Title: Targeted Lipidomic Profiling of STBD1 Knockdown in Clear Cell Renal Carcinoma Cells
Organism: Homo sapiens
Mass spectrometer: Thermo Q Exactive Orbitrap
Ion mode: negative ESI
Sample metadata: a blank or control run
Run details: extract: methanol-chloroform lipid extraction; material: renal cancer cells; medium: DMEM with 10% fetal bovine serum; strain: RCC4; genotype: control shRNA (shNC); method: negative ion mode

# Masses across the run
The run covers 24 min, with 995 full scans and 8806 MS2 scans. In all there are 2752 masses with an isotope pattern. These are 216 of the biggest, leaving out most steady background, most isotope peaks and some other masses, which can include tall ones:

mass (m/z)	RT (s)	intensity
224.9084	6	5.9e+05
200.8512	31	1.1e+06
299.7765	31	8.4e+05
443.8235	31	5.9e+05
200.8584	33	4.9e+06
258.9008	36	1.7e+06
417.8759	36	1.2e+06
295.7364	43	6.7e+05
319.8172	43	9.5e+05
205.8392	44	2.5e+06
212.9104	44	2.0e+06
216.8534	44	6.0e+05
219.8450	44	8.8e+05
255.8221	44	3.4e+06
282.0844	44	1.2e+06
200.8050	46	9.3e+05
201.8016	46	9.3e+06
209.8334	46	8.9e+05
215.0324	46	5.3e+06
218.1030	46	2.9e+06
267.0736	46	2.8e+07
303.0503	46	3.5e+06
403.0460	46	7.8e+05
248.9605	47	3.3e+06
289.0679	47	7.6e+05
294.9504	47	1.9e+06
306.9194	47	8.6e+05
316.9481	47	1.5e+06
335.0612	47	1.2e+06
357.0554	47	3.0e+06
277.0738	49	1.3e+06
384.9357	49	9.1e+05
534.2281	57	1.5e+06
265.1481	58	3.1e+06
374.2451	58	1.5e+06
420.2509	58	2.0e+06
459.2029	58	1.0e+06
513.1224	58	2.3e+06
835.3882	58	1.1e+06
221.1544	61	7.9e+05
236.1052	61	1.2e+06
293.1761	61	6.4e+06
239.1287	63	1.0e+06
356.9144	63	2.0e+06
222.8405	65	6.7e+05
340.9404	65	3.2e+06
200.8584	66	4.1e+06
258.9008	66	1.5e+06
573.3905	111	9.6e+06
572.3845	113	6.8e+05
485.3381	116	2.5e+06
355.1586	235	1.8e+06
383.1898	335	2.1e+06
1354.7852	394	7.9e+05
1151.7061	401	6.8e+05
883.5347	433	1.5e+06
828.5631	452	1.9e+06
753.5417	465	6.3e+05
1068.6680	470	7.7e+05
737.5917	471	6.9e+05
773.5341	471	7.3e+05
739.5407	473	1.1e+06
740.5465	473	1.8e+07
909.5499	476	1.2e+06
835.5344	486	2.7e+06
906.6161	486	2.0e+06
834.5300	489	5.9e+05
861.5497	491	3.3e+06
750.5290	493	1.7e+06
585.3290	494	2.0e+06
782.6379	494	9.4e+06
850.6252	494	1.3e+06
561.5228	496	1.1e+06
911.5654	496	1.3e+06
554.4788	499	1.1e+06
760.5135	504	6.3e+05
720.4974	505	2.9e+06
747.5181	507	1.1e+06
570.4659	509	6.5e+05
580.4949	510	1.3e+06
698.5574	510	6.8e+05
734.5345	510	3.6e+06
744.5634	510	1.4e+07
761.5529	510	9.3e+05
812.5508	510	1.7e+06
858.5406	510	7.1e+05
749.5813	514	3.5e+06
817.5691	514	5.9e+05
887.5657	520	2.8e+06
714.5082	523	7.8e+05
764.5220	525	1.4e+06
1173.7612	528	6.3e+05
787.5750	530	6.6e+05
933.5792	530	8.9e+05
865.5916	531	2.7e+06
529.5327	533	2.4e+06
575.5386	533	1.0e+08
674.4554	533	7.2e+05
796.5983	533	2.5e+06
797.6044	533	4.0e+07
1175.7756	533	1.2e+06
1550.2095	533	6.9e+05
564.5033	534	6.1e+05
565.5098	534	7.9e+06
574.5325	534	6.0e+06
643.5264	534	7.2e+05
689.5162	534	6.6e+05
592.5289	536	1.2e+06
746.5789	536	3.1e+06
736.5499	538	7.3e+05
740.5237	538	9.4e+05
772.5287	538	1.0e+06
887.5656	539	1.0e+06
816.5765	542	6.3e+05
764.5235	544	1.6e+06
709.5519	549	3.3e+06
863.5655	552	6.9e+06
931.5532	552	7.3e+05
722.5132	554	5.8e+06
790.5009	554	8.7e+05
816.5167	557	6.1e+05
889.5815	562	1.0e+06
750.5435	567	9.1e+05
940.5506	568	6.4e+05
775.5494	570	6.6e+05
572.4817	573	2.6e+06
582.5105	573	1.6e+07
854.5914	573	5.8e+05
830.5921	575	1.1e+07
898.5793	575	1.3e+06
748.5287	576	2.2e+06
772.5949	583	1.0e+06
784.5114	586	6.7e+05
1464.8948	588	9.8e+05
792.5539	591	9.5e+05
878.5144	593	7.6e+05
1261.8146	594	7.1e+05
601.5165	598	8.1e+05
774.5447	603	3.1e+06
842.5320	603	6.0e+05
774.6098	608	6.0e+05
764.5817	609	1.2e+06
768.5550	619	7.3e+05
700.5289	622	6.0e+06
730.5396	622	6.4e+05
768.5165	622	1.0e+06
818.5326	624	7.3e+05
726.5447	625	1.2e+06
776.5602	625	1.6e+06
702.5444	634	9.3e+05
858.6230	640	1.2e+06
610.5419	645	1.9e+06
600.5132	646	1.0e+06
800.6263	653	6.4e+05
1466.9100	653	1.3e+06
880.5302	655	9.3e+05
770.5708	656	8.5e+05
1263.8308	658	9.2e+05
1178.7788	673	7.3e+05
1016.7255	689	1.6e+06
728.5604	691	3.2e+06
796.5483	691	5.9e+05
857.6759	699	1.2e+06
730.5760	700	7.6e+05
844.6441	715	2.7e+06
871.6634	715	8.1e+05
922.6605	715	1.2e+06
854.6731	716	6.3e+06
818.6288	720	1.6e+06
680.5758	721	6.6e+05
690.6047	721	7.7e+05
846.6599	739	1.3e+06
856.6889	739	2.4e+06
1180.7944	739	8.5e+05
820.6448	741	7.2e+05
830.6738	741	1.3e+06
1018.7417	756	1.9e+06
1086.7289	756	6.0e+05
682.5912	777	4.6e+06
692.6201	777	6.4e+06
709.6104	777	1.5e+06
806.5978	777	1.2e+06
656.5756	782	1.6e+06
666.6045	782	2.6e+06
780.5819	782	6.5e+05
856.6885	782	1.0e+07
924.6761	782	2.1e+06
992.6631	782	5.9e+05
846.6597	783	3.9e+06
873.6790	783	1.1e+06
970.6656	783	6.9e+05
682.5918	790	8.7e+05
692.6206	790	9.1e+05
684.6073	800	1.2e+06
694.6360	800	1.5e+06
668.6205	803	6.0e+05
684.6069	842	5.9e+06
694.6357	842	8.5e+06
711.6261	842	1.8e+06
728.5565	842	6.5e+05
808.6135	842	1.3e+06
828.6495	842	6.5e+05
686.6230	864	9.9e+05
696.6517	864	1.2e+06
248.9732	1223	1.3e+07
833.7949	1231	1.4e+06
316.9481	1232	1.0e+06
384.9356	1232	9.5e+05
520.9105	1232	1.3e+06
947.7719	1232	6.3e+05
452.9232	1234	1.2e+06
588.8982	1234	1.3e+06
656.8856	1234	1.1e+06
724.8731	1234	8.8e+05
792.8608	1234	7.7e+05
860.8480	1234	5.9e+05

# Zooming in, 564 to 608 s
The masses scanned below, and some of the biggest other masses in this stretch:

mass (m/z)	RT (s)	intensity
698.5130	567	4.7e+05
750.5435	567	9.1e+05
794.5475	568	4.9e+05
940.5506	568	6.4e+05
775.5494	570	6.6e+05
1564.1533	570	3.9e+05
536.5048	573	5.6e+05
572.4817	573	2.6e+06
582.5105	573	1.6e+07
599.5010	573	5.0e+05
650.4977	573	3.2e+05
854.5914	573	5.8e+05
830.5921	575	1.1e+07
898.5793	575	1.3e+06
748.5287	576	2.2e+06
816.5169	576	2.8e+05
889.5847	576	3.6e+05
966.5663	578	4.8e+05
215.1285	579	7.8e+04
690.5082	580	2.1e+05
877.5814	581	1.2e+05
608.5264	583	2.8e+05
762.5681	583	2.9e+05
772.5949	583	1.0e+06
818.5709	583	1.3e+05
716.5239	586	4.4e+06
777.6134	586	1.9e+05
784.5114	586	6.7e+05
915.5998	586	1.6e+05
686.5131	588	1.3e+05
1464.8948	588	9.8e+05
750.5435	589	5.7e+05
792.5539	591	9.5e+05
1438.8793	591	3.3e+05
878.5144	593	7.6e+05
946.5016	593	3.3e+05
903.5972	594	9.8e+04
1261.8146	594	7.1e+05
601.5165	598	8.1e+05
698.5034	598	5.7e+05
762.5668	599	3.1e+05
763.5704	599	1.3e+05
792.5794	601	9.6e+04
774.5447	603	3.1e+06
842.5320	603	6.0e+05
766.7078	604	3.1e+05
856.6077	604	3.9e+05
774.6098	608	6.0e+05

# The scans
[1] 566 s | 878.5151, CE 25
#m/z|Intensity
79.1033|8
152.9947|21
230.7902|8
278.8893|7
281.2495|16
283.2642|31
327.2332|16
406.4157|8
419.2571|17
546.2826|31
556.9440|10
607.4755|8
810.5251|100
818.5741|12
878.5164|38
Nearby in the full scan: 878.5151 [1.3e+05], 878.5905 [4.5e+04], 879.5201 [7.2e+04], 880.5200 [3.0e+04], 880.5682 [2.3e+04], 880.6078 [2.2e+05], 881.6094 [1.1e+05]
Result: Tentatively the lipid PE 38:5 (C43H76NO8P, [M+CF3COO]-). Another ion of the same compound would help confirm this.
Annotated peaks: 878.5164 precursor; 283.2642 C18H35O2-; 281.2495 C18H33O2-

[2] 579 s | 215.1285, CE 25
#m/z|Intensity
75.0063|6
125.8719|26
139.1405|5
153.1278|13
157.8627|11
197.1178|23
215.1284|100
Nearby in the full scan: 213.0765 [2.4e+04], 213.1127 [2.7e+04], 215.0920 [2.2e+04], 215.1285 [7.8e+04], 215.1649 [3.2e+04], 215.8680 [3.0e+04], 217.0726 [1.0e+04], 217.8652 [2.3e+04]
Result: C11H19O4-; most likely C11H20O4 as [M-H]-. No structure assigned.

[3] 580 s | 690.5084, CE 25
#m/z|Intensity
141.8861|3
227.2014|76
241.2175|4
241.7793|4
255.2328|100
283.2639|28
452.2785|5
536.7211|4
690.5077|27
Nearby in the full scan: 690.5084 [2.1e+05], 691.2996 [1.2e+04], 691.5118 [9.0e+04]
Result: The ion is C37H73NO8P-.
Annotated peaks: 690.5077 precursor; 452.2785 C21H43NO7P-; 283.2639 C18H35O2-; 255.2328 C16H31O2-; 227.2014 C14H27O2-

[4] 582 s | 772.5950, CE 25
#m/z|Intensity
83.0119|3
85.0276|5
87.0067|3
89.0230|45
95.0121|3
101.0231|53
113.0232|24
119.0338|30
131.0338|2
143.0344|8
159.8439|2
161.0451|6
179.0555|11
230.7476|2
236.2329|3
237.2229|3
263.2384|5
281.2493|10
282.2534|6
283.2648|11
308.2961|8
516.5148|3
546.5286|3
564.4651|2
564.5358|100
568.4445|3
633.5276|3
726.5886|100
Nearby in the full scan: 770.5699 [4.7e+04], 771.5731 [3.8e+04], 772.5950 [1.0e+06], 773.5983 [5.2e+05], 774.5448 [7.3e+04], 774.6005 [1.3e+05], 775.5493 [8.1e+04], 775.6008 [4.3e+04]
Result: The ion is C43H82NO10-.
Annotated peaks: 726.5886 C42H80NO8- loss of CH2O2; 564.5358 C36H70NO3-; 308.2961 C20H38NO-; 283.2648 C18H35O2-; 281.2493 C18H33O2-; 263.2384 C18H31O-; 179.0555 C6H11O6-; 161.0451 C6H9O5-; 143.0344 C6H7O4-

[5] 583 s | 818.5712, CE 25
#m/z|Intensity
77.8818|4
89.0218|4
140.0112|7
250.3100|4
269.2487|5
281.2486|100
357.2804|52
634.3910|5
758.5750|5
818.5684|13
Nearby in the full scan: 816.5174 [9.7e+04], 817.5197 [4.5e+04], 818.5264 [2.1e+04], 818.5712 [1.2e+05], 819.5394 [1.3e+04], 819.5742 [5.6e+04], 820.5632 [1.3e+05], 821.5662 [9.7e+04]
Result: phosphatidylethanolamine; PE 18:1_24:5; C47H82NO8P; [M-H]-.
Annotated peaks: 818.5684 precursor; 357.2804 C24H37O2-; 281.2486 C18H33O2-; 269.2487 C17H33O2-; 140.0112 C2H7NO4P-

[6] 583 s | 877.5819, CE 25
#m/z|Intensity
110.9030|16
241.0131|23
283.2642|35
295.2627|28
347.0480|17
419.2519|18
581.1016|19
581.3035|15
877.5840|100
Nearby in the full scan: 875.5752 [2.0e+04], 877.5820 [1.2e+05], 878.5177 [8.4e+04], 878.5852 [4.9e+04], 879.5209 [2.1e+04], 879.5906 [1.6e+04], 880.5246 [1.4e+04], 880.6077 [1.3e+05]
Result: Fragments are those of a phosphatidylinositol. Mass fits PI 18:0_19:1, C46H87O13P, as [M-H]-.
Annotated peaks: 877.5840 precursor; 283.2642 C18H35O2-

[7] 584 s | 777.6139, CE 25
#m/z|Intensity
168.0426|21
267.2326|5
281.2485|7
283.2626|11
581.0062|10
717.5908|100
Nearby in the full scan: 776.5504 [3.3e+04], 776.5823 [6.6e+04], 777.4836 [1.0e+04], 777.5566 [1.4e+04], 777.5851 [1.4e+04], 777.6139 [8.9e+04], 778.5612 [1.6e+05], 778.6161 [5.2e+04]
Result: Lipid: SM 36:0;O2 (C41H85N2O6P, [M+HCOO]-).
Annotated peaks: 717.5908 C40H82N2O6P- loss of C2H4O2; 281.2485 C18H33O2-; 267.2326 C17H31O2-; 168.0426 C4H11NO4P-

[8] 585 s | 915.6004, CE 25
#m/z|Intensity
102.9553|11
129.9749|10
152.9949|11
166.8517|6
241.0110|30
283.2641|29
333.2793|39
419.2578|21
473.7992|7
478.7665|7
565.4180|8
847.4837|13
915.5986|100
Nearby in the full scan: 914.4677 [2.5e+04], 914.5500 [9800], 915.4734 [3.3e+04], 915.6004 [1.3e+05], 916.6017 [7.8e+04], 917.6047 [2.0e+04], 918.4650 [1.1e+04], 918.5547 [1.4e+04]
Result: PI 18:0_22:3, C49H89O13P, [M-H]-; phosphatidylinositol by its class-specific fragments.
Annotated peaks: 915.5986 precursor; 333.2793 C22H37O2-; 283.2641 C18H35O2-; 241.0110 C6H10O8P-; 152.9949 C3H6O5P-

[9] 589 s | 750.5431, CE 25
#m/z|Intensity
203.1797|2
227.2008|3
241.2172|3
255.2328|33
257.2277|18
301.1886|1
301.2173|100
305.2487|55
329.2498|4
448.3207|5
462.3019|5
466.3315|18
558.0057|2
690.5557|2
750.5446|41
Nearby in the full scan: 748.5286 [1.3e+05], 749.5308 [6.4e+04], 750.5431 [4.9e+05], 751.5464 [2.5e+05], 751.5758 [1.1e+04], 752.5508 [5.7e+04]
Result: The ion is C43H77NO7P-. Likely class: Glycerophospholipids.
Annotated peaks: 750.5446 precursor; 466.3315 C23H49NO6P-; 448.3207 C23H47NO5P-; 305.2487 C20H33O2-; 301.2173 C20H29O2-; 257.2277 C19H29-; 255.2328 C16H31O2-

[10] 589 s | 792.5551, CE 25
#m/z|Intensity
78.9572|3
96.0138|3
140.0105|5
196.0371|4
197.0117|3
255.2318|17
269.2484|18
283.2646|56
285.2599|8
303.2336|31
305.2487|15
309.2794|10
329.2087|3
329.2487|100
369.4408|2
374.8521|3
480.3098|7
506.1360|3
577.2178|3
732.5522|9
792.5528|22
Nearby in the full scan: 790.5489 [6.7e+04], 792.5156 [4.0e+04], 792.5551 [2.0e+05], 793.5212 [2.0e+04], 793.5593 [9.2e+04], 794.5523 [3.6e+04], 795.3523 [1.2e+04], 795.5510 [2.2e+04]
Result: phosphatidylethanolamine; PE 18:0_22:5; C45H80NO8P; [M-H]-.
Annotated peaks: 792.5528 precursor; 480.3098 C23H47NO7P-; 329.2487 C22H33O2-; 309.2794 C20H37O2-; 305.2487 C20H33O2-; 303.2336 C20H31O2-; 283.2646 C18H35O2-; 269.2484 C17H33O2-

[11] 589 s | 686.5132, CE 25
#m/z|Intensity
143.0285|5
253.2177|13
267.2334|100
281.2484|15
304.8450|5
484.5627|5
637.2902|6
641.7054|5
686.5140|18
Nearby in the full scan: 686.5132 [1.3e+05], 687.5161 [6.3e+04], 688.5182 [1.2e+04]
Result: C38H73NO7P-; most likely C38H74NO7P as [M-H]-. No structure assigned. Likely class: Glycerophospholipids.
Annotated peaks: 686.5140 precursor; 281.2484 C18H33O2-; 267.2334 C17H31O2-; 253.2177 C16H29O2-

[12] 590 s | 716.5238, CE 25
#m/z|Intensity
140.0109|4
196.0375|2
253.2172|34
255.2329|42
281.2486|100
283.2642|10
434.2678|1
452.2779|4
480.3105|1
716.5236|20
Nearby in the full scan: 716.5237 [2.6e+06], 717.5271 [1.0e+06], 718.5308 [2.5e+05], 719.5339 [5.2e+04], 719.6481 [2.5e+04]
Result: Level 3: PE 16:0_18:1 | C39H76NO8P | [M-H]-.
Annotated peaks: 716.5236 precursor; 452.2779 C21H43NO7P-; 283.2642 C18H35O2-; 281.2486 C18H33O2-; 255.2329 C16H31O2-; 253.2172 C16H29O2-

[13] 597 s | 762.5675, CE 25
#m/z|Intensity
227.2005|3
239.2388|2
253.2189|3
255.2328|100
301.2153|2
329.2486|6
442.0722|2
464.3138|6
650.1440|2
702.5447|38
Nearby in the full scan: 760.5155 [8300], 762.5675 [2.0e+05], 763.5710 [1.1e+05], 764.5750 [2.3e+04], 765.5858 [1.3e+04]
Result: C41H81NO9P-; most likely C40H80NO7P as [M+HCOO]-. No structure assigned. Likely class: Glycerophospholipids.
Annotated peaks: 702.5447 C39H77NO7P- loss of C2H4O2; 464.3138 C23H47NO6P-; 329.2486 C22H33O2-; 255.2328 C16H31O2-

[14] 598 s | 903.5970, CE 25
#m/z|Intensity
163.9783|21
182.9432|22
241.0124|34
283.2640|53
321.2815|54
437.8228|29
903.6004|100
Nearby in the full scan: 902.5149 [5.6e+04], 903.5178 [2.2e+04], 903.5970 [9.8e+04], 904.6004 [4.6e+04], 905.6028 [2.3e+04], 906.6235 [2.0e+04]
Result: Lipid: PI 18:0_21:2 (C48H89O13P, [M-H]-).
Annotated peaks: 903.6004 precursor; 283.2640 C18H35O2-; 241.0124 C6H10O8P-

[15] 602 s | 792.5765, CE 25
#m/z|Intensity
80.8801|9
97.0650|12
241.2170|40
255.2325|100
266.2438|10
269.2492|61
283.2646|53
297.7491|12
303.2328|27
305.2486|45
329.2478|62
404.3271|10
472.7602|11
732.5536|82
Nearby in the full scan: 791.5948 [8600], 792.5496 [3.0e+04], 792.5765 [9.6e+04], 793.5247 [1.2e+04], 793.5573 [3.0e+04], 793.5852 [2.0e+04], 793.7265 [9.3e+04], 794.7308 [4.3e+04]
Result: [M+HCOO]- of PC 33:0, C41H82NO8P (rule-based lipid annotation). Sum composition; the individual chains are not resolved.
Annotated peaks: 732.5536 C40H79NO8P- loss of C2H4O2; 329.2478 C22H33O2-; 305.2486 C20H33O2-; 303.2328 C20H31O2-; 283.2646 C18H35O2-; 269.2492 C17H33O2-; 255.2325 C16H31O2-; 241.2170 C15H29O2-; 97.0650 C6H9O-

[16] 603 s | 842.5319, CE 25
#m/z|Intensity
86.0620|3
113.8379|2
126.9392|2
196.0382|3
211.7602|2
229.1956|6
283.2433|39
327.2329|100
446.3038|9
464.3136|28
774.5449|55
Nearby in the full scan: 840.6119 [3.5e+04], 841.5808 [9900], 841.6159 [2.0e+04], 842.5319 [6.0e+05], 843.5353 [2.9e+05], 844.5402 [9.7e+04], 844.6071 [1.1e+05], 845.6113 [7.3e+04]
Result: Likely the lipid PE O-40:7 (C45H78NO7P, [M-H+HCOONa]-). Another ion of the same compound would help confirm this.
Annotated peaks: 774.5449 C45H77NO7P- loss of CHNaO2; 327.2329 C22H31O2-; 283.2433 C21H31-; 229.1956 C17H25-

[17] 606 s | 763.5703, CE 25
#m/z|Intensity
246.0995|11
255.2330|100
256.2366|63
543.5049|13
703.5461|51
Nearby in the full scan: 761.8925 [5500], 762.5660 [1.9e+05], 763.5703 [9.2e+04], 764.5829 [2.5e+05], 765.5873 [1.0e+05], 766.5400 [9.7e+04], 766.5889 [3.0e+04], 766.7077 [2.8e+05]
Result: Tentative composition C41H81NO9P-. The selected precursor is its M+1 isotope peak.

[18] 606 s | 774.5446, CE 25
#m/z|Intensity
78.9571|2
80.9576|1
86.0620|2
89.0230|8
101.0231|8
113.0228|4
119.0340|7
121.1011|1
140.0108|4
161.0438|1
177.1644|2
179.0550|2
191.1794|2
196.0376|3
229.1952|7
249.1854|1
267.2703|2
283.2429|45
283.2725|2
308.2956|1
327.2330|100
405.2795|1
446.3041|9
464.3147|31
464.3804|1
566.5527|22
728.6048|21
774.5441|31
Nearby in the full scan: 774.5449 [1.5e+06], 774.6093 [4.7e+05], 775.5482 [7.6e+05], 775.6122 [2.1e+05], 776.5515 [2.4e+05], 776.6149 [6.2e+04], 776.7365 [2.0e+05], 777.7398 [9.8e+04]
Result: Appears at about the same time as scan 16, and the two masses fit one molecule, C45H78NO7P, as [M-H+HCOONa]- there and [M-H]- here. The ion is then C45H77NO7P-.
Annotated peaks: 774.5441 precursor; 566.5527 C36H72NO3-; 464.3147 C23H47NO6P-; 446.3041 C23H45NO5P-; 327.2330 C22H31O2-; 283.2429 C21H31-; 229.1952 C17H25-; 140.0108 C2H7NO4P-; 119.0340 C4H7O4-

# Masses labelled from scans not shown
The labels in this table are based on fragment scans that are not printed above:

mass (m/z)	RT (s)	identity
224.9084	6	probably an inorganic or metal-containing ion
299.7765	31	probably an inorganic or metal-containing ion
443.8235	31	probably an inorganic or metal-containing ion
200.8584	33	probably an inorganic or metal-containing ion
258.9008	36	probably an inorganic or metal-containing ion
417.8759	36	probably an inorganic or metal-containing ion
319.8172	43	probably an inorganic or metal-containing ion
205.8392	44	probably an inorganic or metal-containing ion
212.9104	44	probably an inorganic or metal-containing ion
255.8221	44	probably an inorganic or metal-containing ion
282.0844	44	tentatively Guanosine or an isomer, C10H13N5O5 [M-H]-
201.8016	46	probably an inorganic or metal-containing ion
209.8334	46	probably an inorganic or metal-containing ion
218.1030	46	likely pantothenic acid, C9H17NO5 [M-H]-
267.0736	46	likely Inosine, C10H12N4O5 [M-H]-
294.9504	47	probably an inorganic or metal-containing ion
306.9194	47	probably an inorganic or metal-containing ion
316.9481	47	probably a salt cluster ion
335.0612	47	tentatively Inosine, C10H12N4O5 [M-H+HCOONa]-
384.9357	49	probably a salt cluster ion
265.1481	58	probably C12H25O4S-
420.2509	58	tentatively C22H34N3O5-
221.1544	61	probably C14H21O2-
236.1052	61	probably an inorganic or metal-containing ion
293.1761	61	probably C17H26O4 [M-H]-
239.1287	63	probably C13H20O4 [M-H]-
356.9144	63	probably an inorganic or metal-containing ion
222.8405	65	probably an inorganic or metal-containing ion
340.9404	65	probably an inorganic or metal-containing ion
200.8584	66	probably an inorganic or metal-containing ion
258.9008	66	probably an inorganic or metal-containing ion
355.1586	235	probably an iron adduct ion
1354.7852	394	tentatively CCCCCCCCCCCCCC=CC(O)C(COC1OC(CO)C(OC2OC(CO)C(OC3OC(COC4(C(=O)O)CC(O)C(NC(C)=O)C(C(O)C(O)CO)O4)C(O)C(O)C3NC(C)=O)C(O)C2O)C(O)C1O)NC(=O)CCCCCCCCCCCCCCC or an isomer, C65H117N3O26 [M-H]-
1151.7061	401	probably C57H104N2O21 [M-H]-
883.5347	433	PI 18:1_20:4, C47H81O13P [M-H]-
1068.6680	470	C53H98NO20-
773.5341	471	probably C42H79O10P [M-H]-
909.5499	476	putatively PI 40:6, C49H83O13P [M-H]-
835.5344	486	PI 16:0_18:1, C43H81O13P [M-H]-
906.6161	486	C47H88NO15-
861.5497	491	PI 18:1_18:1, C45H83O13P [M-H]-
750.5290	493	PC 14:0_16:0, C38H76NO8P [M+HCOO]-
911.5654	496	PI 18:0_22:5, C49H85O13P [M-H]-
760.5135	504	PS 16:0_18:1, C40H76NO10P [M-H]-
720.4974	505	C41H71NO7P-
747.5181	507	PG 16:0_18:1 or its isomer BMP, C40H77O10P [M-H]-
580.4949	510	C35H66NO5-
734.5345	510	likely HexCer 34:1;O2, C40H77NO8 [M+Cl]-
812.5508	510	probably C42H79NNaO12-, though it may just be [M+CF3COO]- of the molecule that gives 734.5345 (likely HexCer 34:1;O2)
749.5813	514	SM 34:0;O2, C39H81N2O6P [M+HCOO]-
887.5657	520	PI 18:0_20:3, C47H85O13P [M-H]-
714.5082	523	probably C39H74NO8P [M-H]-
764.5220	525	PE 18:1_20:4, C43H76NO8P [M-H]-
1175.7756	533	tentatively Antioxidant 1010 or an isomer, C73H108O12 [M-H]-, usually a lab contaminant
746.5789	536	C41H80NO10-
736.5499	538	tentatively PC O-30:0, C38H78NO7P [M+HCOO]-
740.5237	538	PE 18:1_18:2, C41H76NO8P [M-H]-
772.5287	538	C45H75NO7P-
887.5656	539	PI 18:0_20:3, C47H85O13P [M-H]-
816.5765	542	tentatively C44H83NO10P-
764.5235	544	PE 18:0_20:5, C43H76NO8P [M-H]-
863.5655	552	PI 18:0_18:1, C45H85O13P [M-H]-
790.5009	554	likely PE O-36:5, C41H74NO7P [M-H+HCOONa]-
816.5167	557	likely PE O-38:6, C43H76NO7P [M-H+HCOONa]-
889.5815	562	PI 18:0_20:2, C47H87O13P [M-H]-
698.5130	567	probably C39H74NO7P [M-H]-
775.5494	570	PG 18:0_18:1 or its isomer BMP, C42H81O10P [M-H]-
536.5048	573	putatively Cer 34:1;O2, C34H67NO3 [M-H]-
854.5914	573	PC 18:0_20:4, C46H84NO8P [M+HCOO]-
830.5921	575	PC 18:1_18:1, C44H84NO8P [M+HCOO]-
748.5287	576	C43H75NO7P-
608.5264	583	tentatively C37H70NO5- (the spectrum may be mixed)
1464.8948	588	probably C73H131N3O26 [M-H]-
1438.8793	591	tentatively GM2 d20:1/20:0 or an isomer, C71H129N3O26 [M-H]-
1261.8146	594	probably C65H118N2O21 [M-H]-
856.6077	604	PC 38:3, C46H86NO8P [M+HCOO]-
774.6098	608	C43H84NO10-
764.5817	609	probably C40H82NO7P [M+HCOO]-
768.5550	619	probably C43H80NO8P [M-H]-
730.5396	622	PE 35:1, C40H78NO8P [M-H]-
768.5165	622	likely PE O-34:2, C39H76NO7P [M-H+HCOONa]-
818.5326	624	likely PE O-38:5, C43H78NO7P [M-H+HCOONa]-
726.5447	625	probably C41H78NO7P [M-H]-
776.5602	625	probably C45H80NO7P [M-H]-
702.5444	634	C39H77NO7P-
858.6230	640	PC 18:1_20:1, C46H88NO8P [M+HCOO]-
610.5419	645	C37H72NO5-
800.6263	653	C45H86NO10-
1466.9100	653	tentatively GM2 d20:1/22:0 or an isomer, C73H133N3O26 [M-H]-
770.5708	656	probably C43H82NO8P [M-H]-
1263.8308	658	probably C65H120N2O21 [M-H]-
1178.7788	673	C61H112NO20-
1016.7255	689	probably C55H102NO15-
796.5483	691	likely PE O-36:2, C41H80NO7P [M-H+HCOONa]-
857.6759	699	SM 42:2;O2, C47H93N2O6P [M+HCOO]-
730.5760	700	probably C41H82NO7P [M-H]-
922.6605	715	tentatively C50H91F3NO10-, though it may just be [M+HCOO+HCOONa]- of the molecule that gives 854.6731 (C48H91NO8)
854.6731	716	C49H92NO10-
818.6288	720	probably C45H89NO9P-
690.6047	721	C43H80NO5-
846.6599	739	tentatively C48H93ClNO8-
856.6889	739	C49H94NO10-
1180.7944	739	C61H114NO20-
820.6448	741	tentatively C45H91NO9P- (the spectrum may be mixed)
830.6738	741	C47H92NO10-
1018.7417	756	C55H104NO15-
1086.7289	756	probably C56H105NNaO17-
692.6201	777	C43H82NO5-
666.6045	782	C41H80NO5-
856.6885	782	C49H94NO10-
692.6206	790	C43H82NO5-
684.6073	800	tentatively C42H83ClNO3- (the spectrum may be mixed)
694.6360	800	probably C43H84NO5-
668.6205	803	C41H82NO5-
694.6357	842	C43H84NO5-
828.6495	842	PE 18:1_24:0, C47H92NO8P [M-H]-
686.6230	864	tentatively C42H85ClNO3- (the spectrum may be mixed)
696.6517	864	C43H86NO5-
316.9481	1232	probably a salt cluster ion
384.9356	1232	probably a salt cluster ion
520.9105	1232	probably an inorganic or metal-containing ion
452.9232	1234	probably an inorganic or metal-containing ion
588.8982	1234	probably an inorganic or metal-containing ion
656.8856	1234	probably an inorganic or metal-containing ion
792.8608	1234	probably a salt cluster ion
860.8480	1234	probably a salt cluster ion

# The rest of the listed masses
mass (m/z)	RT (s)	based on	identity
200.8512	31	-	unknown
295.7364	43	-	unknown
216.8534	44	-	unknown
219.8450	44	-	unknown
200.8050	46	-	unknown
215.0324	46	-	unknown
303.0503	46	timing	probably [M+Cl]- of the molecule that gives 267.0736 (likely Inosine)
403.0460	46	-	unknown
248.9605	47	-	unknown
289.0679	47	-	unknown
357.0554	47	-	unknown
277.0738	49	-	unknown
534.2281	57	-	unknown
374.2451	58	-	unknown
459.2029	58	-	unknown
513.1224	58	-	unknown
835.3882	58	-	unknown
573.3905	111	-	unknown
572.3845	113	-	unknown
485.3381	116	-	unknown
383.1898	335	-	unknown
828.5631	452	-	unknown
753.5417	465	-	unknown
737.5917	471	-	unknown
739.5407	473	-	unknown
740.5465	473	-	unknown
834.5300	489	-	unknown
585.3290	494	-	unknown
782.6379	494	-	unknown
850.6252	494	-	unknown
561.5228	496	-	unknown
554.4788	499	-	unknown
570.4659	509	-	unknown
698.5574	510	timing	probably [M-H]- of the molecule that gives 734.5345 (likely HexCer 34:1;O2)
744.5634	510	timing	probably [M+HCOO]- of the molecule that gives 734.5345 (likely HexCer 34:1;O2)
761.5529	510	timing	probably [M+NO3]- of the molecule that gives 734.5345 (likely HexCer 34:1;O2)
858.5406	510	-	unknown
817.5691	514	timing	probably [M+HCOO+HCOONa]- of the molecule that gives 749.5813 (SM 34:0;O2)
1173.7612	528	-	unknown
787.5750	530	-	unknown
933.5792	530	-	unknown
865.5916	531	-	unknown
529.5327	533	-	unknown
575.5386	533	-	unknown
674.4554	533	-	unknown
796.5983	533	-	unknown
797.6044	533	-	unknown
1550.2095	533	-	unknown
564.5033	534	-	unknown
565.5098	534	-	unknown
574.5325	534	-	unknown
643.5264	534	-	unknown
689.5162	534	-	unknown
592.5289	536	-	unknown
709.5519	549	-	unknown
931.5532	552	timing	probably [M-H+HCOONa]- of the molecule that gives 863.5655 (PI 18:0_18:1)
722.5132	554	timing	probably [M-H]- of the molecule that gives 790.5009 (likely PE O-36:5)
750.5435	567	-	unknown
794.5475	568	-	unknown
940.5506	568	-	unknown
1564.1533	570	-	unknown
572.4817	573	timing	probably [M+Cl]- of the molecule that gives 536.5048 (putatively Cer 34:1;O2)
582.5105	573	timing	probably [M+HCOO]- of the molecule that gives 536.5048 (putatively Cer 34:1;O2)
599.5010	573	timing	probably [M+NO3]- of the molecule that gives 536.5048 (putatively Cer 34:1;O2)
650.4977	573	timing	probably [M+CF3COO]- of the molecule that gives 536.5048 (putatively Cer 34:1;O2)
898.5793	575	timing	probably [M+HCOO+HCOONa]- of the molecule that gives 830.5921 (PC 18:1_18:1)
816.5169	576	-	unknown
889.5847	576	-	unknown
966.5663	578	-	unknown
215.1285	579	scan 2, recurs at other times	probably C11H20O4 [M-H]- (perhaps background, or a peak's tail)
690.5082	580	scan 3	C37H73NO8P-
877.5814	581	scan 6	PI 18:0_19:1, C46H87O13P [M-H]-
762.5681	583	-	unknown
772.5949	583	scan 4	C43H82NO10-
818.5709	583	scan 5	PE 18:1_24:5, C47H82NO8P [M-H]-
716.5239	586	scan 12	PE 16:0_18:1, C39H76NO8P [M-H]-
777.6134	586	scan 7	SM 36:0;O2, C41H85N2O6P [M+HCOO]-
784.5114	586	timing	probably [M-H+HCOONa]- of the molecule that gives 716.5239 (PE 16:0_18:1)
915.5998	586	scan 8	PI 18:0_22:3, C49H89O13P [M-H]-
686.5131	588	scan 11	probably C38H74NO7P [M-H]-
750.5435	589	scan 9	C43H77NO7P-
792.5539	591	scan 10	PE 18:0_22:5, C45H80NO8P [M-H]-
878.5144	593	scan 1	tentatively PE 38:5, C43H76NO8P [M+CF3COO]-
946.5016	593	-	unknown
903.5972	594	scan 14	PI 18:0_21:2, C48H89O13P [M-H]-
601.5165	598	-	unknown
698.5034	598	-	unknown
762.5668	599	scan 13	probably C40H80NO7P [M+HCOO]-
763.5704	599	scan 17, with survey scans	probably an isotope peak of 762.5668
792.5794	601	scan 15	PC 33:0, C41H82NO8P [M+HCOO]-
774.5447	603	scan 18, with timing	probably [M-H]- of the molecule that gives 842.5320 (likely PE O-40:7)
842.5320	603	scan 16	likely PE O-40:7, C45H78NO7P [M-H+HCOONa]-
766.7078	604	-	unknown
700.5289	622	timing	probably [M-H]- of the molecule that gives 768.5165 (likely PE O-34:2)
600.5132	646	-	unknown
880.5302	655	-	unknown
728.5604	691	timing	probably [M-H]- of the molecule that gives 796.5483 (likely PE O-36:2)
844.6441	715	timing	probably [M+Cl]- of the molecule that gives 854.6731 (C48H91NO8)
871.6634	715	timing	probably [M+NO3]- of the molecule that gives 854.6731 (C48H91NO8)
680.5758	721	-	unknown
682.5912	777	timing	probably [M+Cl]- of the molecule that gives 692.6201 (C42H81NO3)
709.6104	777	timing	probably [M+NO3]- of the molecule that gives 692.6201 (C42H81NO3)
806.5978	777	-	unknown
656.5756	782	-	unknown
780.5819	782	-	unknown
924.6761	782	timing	probably [M+HCOO+HCOONa]- of the molecule that gives 856.6885 (C48H93NO8)
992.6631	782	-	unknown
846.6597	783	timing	probably [M+Cl]- of the molecule that gives 856.6885 (C48H93NO8)
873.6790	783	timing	probably [M+NO3]- of the molecule that gives 856.6885 (C48H93NO8)
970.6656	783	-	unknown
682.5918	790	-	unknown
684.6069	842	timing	probably [M+Cl]- of the molecule that gives 694.6357 (C42H83NO3)
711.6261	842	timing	probably [M+NO3]- of the molecule that gives 694.6357 (C42H83NO3)
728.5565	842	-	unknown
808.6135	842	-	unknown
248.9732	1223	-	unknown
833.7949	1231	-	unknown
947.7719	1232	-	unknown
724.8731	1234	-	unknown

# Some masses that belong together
- At 46 s, 2 masses probably come from one molecule, likely Inosine (C10H12N4O5): 267.0736 [M-H]- and 303.0503 [M+Cl]-.
- At 510 s, 4 masses probably come from one molecule, likely HexCer 34:1;O2 (C40H77NO8): 734.5345 [M+Cl]-, 698.5574 [M-H]-, 744.5634 [M+HCOO]- and 761.5529 [M+NO3]-.
- At 514 s, 2 masses probably come from one molecule, SM 34:0;O2 (C39H81N2O6P): 749.5813 [M+HCOO]- and 817.5691 [M+HCOO+HCOONa]-.
- At 552 s, 2 masses probably come from one molecule, PI 18:0_18:1 (C45H85O13P): 863.5655 [M-H]- and 931.5532 [M-H+HCOONa]-.
- At 554 s, 2 masses probably come from one molecule, likely PE O-36:5 (C41H74NO7P): 790.5009 [M-H+HCOONa]- and 722.5132 [M-H]-.
- At 573 s, 5 masses probably come from one molecule, putatively Cer 34:1;O2 (C34H67NO3): 536.5048 [M-H]-, 582.5105 [M+HCOO]-, 572.4817 [M+Cl]-, 599.5010 [M+NO3]- and 650.4977 [M+CF3COO]-.
- At 575 s, 2 masses probably come from one molecule, PC 18:1_18:1 (C44H84NO8P): 830.5921 [M+HCOO]- and 898.5793 [M+HCOO+HCOONa]-.
- At 586 s, 2 masses probably come from one molecule, PE 16:0_18:1 (C39H76NO8P): 716.5239 [M-H]- and 784.5114 [M-H+HCOONa]-.
- At 603 s, 2 masses probably come from one molecule, likely PE O-40:7 (C45H78NO7P): 842.5320 [M-H+HCOONa]- and 774.5447 [M-H]-.
- At 622 s, 2 masses probably come from one molecule, likely PE O-34:2 (C39H76NO7P): 768.5165 [M-H+HCOONa]- and 700.5289 [M-H]-.
- At 691 s, 2 masses probably come from one molecule, likely PE O-36:2 (C41H80NO7P): 796.5483 [M-H+HCOONa]- and 728.5604 [M-H]-.
- At 716 s, 3 masses probably come from one molecule, C48H91NO8: 854.6731 [M+HCOO]-, 844.6441 [M+Cl]- and 871.6634 [M+NO3]-.
- At 777 s, 3 masses probably come from one molecule, C42H81NO3: 692.6201 [M+HCOO]-, 682.5912 [M+Cl]- and 709.6104 [M+NO3]-.
- At 782 s, 4 masses probably come from one molecule, C48H93NO8: 856.6885 [M+HCOO]-, 846.6597 [M+Cl]-, 873.6790 [M+NO3]- and 924.6761 [M+HCOO+HCOONa]-.
- At 842 s, 3 masses probably come from one molecule, C42H83NO3: 694.6357 [M+HCOO]-, 684.6069 [M+Cl]- and 711.6261 [M+NO3]-.